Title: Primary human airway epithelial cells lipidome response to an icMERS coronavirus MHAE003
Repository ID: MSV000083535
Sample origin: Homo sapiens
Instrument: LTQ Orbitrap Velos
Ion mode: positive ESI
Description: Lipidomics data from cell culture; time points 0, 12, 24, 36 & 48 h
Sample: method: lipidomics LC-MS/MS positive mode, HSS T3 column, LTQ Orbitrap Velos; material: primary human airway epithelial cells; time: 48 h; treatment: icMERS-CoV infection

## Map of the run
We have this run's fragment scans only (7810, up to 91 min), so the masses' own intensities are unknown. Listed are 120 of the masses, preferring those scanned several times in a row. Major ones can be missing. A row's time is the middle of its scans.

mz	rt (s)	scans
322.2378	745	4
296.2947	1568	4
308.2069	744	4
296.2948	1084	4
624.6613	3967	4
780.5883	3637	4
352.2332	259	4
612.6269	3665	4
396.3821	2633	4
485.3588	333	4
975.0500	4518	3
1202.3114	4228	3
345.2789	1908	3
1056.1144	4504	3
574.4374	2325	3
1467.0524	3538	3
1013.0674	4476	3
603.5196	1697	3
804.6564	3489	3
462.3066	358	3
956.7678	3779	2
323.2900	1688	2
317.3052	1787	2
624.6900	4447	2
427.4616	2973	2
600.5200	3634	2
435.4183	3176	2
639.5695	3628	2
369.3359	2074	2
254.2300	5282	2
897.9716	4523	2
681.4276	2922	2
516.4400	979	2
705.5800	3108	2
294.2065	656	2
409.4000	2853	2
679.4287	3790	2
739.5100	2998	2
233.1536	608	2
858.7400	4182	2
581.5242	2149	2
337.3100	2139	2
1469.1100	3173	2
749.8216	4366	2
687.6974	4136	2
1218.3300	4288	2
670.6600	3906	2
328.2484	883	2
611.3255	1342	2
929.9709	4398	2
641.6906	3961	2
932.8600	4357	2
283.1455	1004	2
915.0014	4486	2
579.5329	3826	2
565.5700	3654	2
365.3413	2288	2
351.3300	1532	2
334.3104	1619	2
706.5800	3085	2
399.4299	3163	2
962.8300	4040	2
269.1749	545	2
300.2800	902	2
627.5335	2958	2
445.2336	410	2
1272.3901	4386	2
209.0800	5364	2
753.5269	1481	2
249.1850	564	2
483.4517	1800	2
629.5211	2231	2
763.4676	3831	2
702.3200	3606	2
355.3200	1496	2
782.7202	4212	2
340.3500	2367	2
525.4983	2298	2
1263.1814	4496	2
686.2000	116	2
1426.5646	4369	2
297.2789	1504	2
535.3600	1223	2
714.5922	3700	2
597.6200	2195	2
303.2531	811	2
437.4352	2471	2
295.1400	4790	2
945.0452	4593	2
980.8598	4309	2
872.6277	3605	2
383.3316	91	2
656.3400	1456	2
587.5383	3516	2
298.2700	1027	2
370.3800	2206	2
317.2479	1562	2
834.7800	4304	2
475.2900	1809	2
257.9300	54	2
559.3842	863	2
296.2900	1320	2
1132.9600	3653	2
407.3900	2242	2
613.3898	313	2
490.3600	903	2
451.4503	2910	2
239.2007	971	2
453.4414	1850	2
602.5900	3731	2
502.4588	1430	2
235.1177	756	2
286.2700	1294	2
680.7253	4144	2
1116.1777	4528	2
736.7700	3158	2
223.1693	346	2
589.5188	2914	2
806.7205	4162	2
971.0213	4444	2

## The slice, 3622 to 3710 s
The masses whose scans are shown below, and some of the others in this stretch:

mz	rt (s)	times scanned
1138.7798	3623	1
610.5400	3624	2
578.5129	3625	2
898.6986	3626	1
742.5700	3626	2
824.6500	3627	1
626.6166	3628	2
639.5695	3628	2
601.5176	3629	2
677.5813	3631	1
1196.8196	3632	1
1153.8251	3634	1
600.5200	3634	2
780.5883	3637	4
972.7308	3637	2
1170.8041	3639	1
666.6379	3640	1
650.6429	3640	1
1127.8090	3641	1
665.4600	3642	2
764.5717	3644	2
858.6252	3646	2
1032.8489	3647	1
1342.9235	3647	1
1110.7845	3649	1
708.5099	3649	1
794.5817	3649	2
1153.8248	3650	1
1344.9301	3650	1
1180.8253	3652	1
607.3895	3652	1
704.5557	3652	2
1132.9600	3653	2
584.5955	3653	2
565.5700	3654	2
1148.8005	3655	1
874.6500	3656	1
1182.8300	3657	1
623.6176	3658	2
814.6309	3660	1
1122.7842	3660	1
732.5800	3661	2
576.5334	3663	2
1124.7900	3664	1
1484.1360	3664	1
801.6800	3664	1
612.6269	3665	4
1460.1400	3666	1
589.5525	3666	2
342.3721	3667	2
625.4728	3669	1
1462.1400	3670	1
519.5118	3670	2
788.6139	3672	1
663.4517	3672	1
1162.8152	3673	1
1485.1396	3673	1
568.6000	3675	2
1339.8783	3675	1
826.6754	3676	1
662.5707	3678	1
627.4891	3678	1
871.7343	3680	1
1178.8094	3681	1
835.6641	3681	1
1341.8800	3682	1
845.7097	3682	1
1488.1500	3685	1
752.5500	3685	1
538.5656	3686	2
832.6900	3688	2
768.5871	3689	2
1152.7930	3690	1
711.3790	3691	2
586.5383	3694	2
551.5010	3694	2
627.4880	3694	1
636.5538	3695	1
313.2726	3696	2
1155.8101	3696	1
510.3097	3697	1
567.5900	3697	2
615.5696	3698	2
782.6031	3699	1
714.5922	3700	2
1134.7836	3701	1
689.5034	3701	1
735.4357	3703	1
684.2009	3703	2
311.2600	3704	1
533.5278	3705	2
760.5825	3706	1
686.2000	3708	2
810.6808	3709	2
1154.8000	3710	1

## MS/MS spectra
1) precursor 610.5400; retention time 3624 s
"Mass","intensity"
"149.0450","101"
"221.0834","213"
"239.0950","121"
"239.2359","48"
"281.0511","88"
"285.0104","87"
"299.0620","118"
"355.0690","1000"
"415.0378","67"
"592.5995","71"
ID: Reads as siloxane background ion. Estimated probability 0.95.

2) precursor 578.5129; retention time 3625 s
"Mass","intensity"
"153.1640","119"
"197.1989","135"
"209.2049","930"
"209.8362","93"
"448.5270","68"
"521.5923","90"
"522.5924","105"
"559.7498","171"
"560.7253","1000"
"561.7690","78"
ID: Ion formula C36H68NO4+; adduct and structure open. This scan alone may not settle the call.

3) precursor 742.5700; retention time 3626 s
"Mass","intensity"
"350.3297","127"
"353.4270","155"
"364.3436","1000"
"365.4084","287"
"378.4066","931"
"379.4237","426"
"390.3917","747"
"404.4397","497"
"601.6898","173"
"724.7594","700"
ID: Ion formula C42H81NO7P+; adduct and structure open. This scan alone may not settle the call. Much of the strong signal is not assigned to this ion.

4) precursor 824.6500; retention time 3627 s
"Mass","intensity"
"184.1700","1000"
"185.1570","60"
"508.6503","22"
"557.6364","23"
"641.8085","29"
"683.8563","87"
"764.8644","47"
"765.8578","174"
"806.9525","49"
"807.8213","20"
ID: Ion C48H91NO7P+, likely [M+H]+ of C48H90NO7P; structure open. This scan alone may not settle the call. Estimated probability 0.71.
Annotated peaks:
m/z 184.1700 C11H22NO+

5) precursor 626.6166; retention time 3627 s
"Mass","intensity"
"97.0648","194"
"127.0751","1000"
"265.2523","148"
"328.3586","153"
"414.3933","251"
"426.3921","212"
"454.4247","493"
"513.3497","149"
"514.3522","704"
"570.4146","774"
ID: Formula: undetermined. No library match.

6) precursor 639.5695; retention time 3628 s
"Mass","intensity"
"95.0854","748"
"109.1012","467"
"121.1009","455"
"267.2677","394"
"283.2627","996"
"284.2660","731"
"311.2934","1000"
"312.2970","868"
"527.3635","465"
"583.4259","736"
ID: Reads as inorganic or metal-containing ion. This scan alone may not settle the call. Estimated probability 0.75.

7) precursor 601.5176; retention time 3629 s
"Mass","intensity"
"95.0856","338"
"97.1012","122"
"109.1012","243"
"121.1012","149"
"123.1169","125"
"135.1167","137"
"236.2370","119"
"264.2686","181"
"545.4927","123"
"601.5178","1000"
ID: Ion C39H69O4+, likely [M+H-H2O]+ of C39H70O5; structure open. Estimated probability 0.82.
Annotated peaks:
m/z 95.0856 C7H11+
m/z 97.1012 C7H13+
m/z 109.1012 C8H13+
m/z 121.1012 C9H13+
m/z 123.1169 C9H15+
m/z 135.1167 C10H15+
m/z 545.4927 C36H65O3+ (loss of C3H4O)
m/z 601.5178 C39H69O4+ precursor

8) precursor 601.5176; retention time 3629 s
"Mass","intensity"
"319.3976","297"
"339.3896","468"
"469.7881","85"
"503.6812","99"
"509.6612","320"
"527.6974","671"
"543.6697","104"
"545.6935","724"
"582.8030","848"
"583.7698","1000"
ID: Ion formula probably C39H69O4+. This scan alone may not settle the call. Much of the strong signal is not assigned to this ion.

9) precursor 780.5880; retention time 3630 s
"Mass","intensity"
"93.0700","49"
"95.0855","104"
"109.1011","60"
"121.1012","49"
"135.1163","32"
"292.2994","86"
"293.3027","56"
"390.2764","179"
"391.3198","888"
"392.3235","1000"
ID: Ion formula C45H83NO7P+; adduct and structure open. Estimated probability 1.00. Class: Glycerophospholipids.
Annotated peaks:
m/z 93.0700 C7H9+
m/z 95.0855 C7H11+
m/z 109.1011 C8H13+
m/z 121.1012 C9H13+
m/z 292.2994 C20H38N+
m/z 391.3198 C25H43O3+

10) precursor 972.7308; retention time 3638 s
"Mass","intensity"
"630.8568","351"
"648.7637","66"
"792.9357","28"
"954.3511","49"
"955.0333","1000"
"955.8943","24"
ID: Ion formula C54H102NO13+; adduct and structure open. This scan alone may not settle the call. Much of the strong signal is not assigned to this ion.

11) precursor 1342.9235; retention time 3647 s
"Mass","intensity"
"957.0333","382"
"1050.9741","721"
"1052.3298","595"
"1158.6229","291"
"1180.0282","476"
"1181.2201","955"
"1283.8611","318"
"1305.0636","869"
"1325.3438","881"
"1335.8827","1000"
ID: Ion formula probably C84H130NO8P2+. Another ion of the same compound would help confirm this. Much of the strong signal is not assigned to this ion.

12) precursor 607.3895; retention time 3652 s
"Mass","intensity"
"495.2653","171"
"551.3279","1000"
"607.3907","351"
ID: Ion C38H56O4P+, likely [M+H]+ of C38H55O4P; structure open. This scan alone may not settle the call. Estimated probability 0.75.
Ranked candidates for C38H55O4P [M+H]+:
0.11 CC(C)(C)c1ccc(OP(=O)(Oc2ccc(C(C)(C)C)cc2C(C)(C)C)Oc2ccc(C(C)(C)C)cc2C(C)(C)C)cc1 (in silico)
0.05 (2-tert-butylphenyl) bis(2,4-ditert-butylphenyl) phosphate, CC(C)(C)c1ccc(OP(=O)(Oc2ccccc2C(C)(C)C)Oc2ccc(C(C)(C)C)cc2C(C)(C)C)c(C(C)(C)C)c1
0.84 other
Annotated peaks:
m/z 495.2653 C30H40O4P+
m/z 551.3279 C34H48O4P+ (loss of C4H8)
m/z 607.3907 C38H56O4P+ precursor

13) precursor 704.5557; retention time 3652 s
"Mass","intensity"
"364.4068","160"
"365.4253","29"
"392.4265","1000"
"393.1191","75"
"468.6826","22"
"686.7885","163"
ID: Lipid PE O-34:1 (C39H78NO7P, [M+H]+); chains and positions are not fixed. This scan alone may not settle the call. Estimated probability 0.93.
Annotated peaks:
m/z 392.4265 C27H54N+

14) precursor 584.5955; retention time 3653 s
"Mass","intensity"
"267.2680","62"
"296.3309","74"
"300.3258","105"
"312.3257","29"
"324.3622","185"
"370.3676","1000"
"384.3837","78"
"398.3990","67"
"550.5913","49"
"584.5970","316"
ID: Ion formula probably C37H78NO3+. Estimated probability 0.77.
Annotated peaks:
m/z 267.2680 C18H35O+
m/z 296.3309 C20H42N+
m/z 300.3258 C19H42NO+
m/z 324.3622 C22H46N+
m/z 370.3676 C23H48NO2+
m/z 384.3837 C24H50NO2+
m/z 398.3990 C25H52NO2+
m/z 584.5970 C37H78NO3+ precursor

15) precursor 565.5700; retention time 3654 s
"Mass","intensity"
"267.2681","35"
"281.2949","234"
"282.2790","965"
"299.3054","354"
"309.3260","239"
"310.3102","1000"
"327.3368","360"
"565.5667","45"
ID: Likely N-[2-(hexadecanoylamino)ethyl]octadecanamide, CCCCCCCCCCCCCCCCCC(=O)NCCNC(=O)CCCCCCCCCCCCCCC or a close isomer (C36H72N2O2, [M+H]+). Estimated probability 0.73.
Annotated peaks:
m/z 281.2949 C18H37N2+
m/z 282.2790 C18H36NO+
m/z 299.3054 C18H39N2O+
m/z 309.3260 C20H41N2+
m/z 310.3102 C20H40NO+
m/z 327.3368 C20H43N2O+
m/z 565.5667 C36H73N2O2+ precursor

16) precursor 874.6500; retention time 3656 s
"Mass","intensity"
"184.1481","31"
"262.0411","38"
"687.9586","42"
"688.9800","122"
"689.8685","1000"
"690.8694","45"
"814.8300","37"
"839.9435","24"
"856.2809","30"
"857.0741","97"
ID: Ion formula probably C48H93NO10P+. This scan alone may not settle the call. Much of the strong signal is not assigned to this ion.

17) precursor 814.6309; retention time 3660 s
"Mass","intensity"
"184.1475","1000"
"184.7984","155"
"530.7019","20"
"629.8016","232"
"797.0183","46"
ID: Ion formula probably C46H89NO8P+. This scan alone may not settle the call.

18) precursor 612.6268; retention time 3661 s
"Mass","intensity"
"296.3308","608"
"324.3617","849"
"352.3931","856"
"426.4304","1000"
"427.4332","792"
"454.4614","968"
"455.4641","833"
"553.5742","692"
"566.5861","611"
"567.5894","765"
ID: Mass differences fit C2H6O to 566.5861. Tentative formulas, best first: C39H82NO3+, score 0.54. The first would be C39H81NO3 as [M+H]+. Assuming C39H82NO3+: assigned product ions: 566.5861 C37H76NO2+, 454.4614 C29H60NO2+, 426.4304 C27H56NO2+, 352.3931 C24H50N+, 324.3617 C22H46N+, 296.3308 C20H42N+. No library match.

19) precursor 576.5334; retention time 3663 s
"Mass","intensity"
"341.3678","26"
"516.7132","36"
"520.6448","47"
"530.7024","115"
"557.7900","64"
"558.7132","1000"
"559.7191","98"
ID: Ion formula C37H70NO3+; adduct and structure open. This scan alone may not settle the call.

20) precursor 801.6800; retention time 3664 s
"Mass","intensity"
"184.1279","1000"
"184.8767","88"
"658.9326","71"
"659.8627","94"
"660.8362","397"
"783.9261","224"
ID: Ion formula probably C46H94N2O6P+. This scan alone may not settle the call. Much of the strong signal is not assigned to this ion.

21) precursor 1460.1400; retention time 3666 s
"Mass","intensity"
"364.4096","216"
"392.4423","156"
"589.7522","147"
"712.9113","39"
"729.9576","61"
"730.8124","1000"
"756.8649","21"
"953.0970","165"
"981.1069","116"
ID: Ion formula C82H161N2O14P2+; adduct and structure open. Another ion of the same compound would help confirm this. Much of the strong signal is not assigned to this ion.

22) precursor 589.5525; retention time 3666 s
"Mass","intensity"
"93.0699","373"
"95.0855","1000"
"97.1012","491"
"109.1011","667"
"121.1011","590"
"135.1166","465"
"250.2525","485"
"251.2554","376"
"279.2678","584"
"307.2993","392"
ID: Ion C39H73O3+, likely [M+H]+ of C39H72O3; structure open. Estimated probability 0.87.
Annotated peaks:
m/z 93.0699 C7H9+
m/z 95.0855 C7H11+
m/z 97.1012 C7H13+
m/z 109.1011 C8H13+
m/z 121.1011 C9H13+
m/z 135.1166 C10H15+
m/z 279.2678 C19H35O+
m/z 307.2993 C21H39O+

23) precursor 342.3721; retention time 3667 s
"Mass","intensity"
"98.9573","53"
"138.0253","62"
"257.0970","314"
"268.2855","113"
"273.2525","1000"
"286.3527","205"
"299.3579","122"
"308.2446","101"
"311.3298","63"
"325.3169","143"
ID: Ion formula C22H48NO+; adduct and structure open. This scan alone may not settle the call. Much of the strong signal is not assigned to this ion.

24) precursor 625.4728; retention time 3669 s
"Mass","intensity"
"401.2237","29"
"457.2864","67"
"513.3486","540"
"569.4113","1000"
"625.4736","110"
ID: Mass differences fit C4H8 to 569.4113. Tentative formulas, best first: C40H66O3P+, score 0.16. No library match.

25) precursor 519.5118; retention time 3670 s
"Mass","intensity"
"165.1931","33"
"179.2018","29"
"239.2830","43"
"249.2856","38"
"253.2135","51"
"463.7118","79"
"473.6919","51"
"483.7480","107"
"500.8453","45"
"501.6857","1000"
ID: Ion formula probably C35H67O2+. This scan alone may not settle the call. Much of the strong signal is not assigned to this ion.

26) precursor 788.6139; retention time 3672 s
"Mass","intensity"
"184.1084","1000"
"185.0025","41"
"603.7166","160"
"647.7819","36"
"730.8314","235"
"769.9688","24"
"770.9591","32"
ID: Ion C44H87NO8P+, likely [M+H]+ of C44H86NO8P; structure open. Estimated probability 0.74.
Annotated peaks:
m/z 184.1084 C6H19NO3P+

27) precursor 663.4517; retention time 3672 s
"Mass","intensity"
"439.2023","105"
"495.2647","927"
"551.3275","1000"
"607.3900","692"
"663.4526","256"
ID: Likely Tris(2,4-di-tert-butylphenyl)phosphate, CC(C)(C)c1ccc(OP(=O)(Oc2ccc(C(C)(C)C)cc2C(C)(C)C)Oc2ccc(C(C)(C)C)cc2C(C)(C)C)c(C(C)(C)C)c1 (C42H63O4P, [M+H]+). Estimated probability 0.80.
Ranked candidates for C42H63O4P [M+H]+:
0.80 Tris(2,4-di-tert-butylphenyl)phosphate, CC(C)(C)c1ccc(OP(=O)(Oc2ccc(C(C)(C)C)cc2C(C)(C)C)Oc2ccc(C(C)(C)C)cc2C(C)(C)C)c(C(C)(C)C)c1
0.04 tris(3,5-ditert-butylphenyl) phosphate, CC(C)(C)c1cc(OP(=O)(Oc2cc(C(C)(C)C)cc(C(C)(C)C)c2)Oc2cc(C(C)(C)C)cc(C(C)(C)C)c2)cc(C(C)(C)C)c1
0.16 other
Annotated peaks:
m/z 439.2023 C26H32O4P+
m/z 495.2647 C30H40O4P+
m/z 551.3275 C34H48O4P+
m/z 607.3900 C38H56O4P+ (loss of C4H8)
m/z 663.4526 C42H64O4P+ precursor

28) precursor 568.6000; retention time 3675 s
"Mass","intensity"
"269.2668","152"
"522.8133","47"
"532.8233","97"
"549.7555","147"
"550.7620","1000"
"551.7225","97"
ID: Ion formula probably C37H78NO2+. This scan alone may not settle the call.

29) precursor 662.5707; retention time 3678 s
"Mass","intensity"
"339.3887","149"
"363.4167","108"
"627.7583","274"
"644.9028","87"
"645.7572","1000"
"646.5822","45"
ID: Ion formula C41H76NO5+; adduct and structure open. This scan alone may not settle the call. Much of the strong signal is not assigned to this ion.

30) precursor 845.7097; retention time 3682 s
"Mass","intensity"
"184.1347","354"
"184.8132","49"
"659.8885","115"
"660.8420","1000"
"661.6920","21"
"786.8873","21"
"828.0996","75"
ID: Ion formula probably C48H98N2O7P+. This scan alone may not settle the call. Much of the strong signal is not assigned to this ion.

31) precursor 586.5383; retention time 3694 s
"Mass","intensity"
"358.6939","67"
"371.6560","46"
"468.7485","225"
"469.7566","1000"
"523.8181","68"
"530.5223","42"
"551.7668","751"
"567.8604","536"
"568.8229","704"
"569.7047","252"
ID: Ion formula probably C35H72NO5+. This scan alone may not settle the call. Much of the strong signal is not assigned to this ion.

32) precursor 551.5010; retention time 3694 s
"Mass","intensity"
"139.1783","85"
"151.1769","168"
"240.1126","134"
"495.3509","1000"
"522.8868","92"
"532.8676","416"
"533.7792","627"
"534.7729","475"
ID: Ion formula C35H67O4+; adduct and structure open. This scan alone may not settle the call.

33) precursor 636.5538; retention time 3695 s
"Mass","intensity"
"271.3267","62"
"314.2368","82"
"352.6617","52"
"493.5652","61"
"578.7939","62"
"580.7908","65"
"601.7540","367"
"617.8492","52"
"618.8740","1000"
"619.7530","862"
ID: Ion formula probably C39H74NO5+. This scan alone may not settle the call.

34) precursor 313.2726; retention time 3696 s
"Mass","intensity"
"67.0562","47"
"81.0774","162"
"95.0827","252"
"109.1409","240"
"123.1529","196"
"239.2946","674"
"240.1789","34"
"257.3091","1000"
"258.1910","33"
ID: Ion formula C19H37O3+; adduct and structure open. This scan alone may not settle the call. Much of the strong signal is not assigned to this ion.

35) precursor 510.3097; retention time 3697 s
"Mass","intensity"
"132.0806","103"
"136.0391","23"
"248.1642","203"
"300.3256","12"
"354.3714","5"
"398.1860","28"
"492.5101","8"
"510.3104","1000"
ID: Likely Cyasorb, CCCCCCCCOc1ccc(-c2nc(-c3ccc(C)cc3C)nc(-c3ccc(C)cc3C)n2)c(O)c1 (C33H39N3O2, [M+H]+). Estimated probability 0.82.
Ranked candidates for C33H39N3O2 [M+H]+:
0.82 Cyasorb, CCCCCCCCOc1ccc(-c2nc(-c3ccc(C)cc3C)nc(-c3ccc(C)cc3C)n2)c(O)c1
0.03 CCCCC(CC)COc1ccc(-c2nc(-c3ccc(C)cc3C)nc(-c3ccc(C)cc3C)n2)c(O)c1
0.15 other
Annotated peaks:
m/z 132.0806 C9H10N+
m/z 136.0391 C7H6NO2+
m/z 248.1642 C15H22NO2+
m/z 398.1860 C25H24N3O2+
m/z 510.3104 C33H40N3O2+ precursor

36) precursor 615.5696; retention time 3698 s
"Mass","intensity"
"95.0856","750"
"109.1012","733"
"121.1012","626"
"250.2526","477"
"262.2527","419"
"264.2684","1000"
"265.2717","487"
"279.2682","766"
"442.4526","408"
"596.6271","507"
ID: Ion formula probably C41H75O3+. Estimated probability 0.51.
Ranked candidates for C41H74O3 [M+H]+:
0.38 CCCCCC=CCC=CCCCCCCCCC1(CCCCCCCCC=CCC=CCCCCC)OCC(CCO)O1
0.62 other
Annotated peaks:
m/z 95.0856 C7H11+
m/z 109.1012 C8H13+
m/z 121.1012 C9H13+
m/z 279.2682 C19H35O+
m/z 442.4526 C32H58+•

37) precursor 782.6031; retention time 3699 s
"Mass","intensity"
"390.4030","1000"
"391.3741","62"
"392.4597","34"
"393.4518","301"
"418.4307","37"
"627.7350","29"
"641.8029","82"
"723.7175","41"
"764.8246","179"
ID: Ion formula probably C45H85NO7P+. This scan alone may not settle the call. Much of the strong signal is not assigned to this ion.

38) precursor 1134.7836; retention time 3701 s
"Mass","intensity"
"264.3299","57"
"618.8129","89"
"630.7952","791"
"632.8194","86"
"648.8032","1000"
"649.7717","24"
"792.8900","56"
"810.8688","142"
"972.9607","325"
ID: Ion formula C60H112NO18+; adduct and structure open. This scan alone may not settle the call.

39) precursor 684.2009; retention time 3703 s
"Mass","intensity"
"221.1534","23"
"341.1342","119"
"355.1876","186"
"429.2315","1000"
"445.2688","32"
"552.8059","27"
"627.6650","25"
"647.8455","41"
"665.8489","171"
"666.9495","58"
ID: Reads as siloxane background ion. This scan alone may not settle the call. Estimated probability 0.93.

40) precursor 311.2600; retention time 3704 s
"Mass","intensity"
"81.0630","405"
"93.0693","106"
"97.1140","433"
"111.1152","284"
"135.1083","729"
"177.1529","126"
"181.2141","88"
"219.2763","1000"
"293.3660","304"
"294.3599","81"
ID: Ion formula probably C19H35O3+. This scan alone may not settle the call.

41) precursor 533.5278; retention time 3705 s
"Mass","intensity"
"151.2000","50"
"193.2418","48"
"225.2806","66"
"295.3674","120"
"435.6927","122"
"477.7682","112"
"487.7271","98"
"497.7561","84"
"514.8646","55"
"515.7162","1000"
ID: Ion formula C36H69O2+; adduct and structure open. This scan alone may not settle the call. Much of the strong signal is not assigned to this ion.

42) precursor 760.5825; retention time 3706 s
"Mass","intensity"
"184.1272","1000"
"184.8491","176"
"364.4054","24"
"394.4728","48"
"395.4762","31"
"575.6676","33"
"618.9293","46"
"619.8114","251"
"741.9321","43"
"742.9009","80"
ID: Ion formula probably C42H83NO8P+. This scan alone may not settle the call. Much of the strong signal is not assigned to this ion.

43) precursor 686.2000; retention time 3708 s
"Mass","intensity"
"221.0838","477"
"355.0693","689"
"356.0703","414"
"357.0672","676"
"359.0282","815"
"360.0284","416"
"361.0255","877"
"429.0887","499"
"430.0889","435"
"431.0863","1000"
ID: Reads as siloxane background ion. Estimated probability 0.95.

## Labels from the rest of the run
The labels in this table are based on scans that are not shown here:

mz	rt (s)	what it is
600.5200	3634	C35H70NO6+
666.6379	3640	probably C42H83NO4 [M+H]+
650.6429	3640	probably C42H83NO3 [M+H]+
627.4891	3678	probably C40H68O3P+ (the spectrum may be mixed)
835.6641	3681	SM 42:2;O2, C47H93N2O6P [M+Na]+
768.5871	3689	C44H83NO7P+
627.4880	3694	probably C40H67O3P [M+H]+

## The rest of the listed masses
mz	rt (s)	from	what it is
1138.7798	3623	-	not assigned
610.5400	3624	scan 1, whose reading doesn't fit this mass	not assigned
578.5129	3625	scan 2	probably C36H68NO4+
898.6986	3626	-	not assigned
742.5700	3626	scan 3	probably C42H81NO7P+ (the spectrum may be mixed)
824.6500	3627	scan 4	probably C48H90NO7P [M+H]+
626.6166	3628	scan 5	not assigned
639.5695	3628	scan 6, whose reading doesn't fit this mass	not assigned
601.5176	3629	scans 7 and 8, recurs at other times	probably C39H70O5 [M+H-H2O]+ (perhaps background, or a peak's tail)
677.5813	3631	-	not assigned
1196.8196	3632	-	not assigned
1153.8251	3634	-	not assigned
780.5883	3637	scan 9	C45H83NO7P+
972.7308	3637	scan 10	probably C54H102NO13+ (the spectrum may be mixed)
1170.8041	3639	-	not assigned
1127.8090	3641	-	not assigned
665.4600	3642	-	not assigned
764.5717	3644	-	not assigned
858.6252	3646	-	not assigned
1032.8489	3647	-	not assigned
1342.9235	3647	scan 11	tentatively C84H130NO8P2+ (the spectrum may be mixed)
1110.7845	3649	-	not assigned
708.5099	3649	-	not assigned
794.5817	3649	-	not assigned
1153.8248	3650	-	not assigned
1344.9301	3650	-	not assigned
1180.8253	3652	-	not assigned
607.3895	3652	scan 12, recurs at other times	probably C38H55O4P [M+H]+ (perhaps background, or a peak's tail)
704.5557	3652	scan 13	likely PE O-34:1, C39H78NO7P [M+H]+
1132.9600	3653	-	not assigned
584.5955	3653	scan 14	tentatively C37H78NO3+
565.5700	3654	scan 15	likely N-[2-(hexadecanoylamino)ethyl]octadecanamide or an isomer, C36H72N2O2 [M+H]+, usually a lab contaminant
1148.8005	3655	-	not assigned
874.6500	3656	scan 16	tentatively C48H93NO10P+ (the spectrum may be mixed)
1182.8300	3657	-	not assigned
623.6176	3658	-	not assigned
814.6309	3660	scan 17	tentatively C46H89NO8P+
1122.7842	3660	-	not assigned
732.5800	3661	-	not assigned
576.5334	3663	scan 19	probably C37H70NO3+
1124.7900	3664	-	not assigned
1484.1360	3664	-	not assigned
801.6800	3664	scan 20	tentatively C46H94N2O6P+ (the spectrum may be mixed)
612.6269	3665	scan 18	not assigned
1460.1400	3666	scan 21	probably C82H161N2O14P2+ (the spectrum may be mixed)
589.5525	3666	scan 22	probably C39H72O3 [M+H]+
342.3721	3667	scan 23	probably C22H48NO+ (the spectrum may be mixed)
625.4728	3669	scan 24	not assigned
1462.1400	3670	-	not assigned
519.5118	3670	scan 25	tentatively C35H67O2+ (the spectrum may be mixed)
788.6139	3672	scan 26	probably C44H86NO8P [M+H]+
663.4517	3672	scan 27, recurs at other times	likely Tris(2,4-di-tert-butylphenyl)phosphate, C42H63O4P [M+H]+, usually a lab contaminant (perhaps background, or a peak's tail)
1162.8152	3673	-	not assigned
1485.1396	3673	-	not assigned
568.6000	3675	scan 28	tentatively C37H78NO2+
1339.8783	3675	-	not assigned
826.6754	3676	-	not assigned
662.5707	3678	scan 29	probably C41H76NO5+ (the spectrum may be mixed)
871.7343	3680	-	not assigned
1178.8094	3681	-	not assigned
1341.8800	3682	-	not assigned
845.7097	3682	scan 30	tentatively C48H98N2O7P+ (the spectrum may be mixed)
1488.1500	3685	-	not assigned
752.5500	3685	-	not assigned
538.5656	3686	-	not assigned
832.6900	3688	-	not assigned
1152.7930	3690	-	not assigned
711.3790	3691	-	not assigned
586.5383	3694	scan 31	tentatively C35H72NO5+ (the spectrum may be mixed)
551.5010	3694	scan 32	probably C35H67O4+
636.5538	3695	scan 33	tentatively C39H74NO5+
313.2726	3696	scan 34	probably C19H37O3+ (the spectrum may be mixed)
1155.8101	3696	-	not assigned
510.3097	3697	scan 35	likely Cyasorb, C33H39N3O2 [M+H]+, usually a lab contaminant
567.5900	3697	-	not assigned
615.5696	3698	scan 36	tentatively C41H75O3+
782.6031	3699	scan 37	tentatively C45H85NO7P+ (the spectrum may be mixed)
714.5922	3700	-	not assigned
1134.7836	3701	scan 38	probably C60H112NO18+
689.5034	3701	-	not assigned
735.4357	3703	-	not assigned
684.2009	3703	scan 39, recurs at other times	probably a siloxane background ion (perhaps background, or a peak's tail)
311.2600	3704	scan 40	tentatively C19H35O3+
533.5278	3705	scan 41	probably C36H69O2+ (the spectrum may be mixed)
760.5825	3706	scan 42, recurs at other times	tentatively C42H83NO8P+ (the spectrum may be mixed) (perhaps background, or a peak's tail)
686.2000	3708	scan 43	probably a siloxane background ion
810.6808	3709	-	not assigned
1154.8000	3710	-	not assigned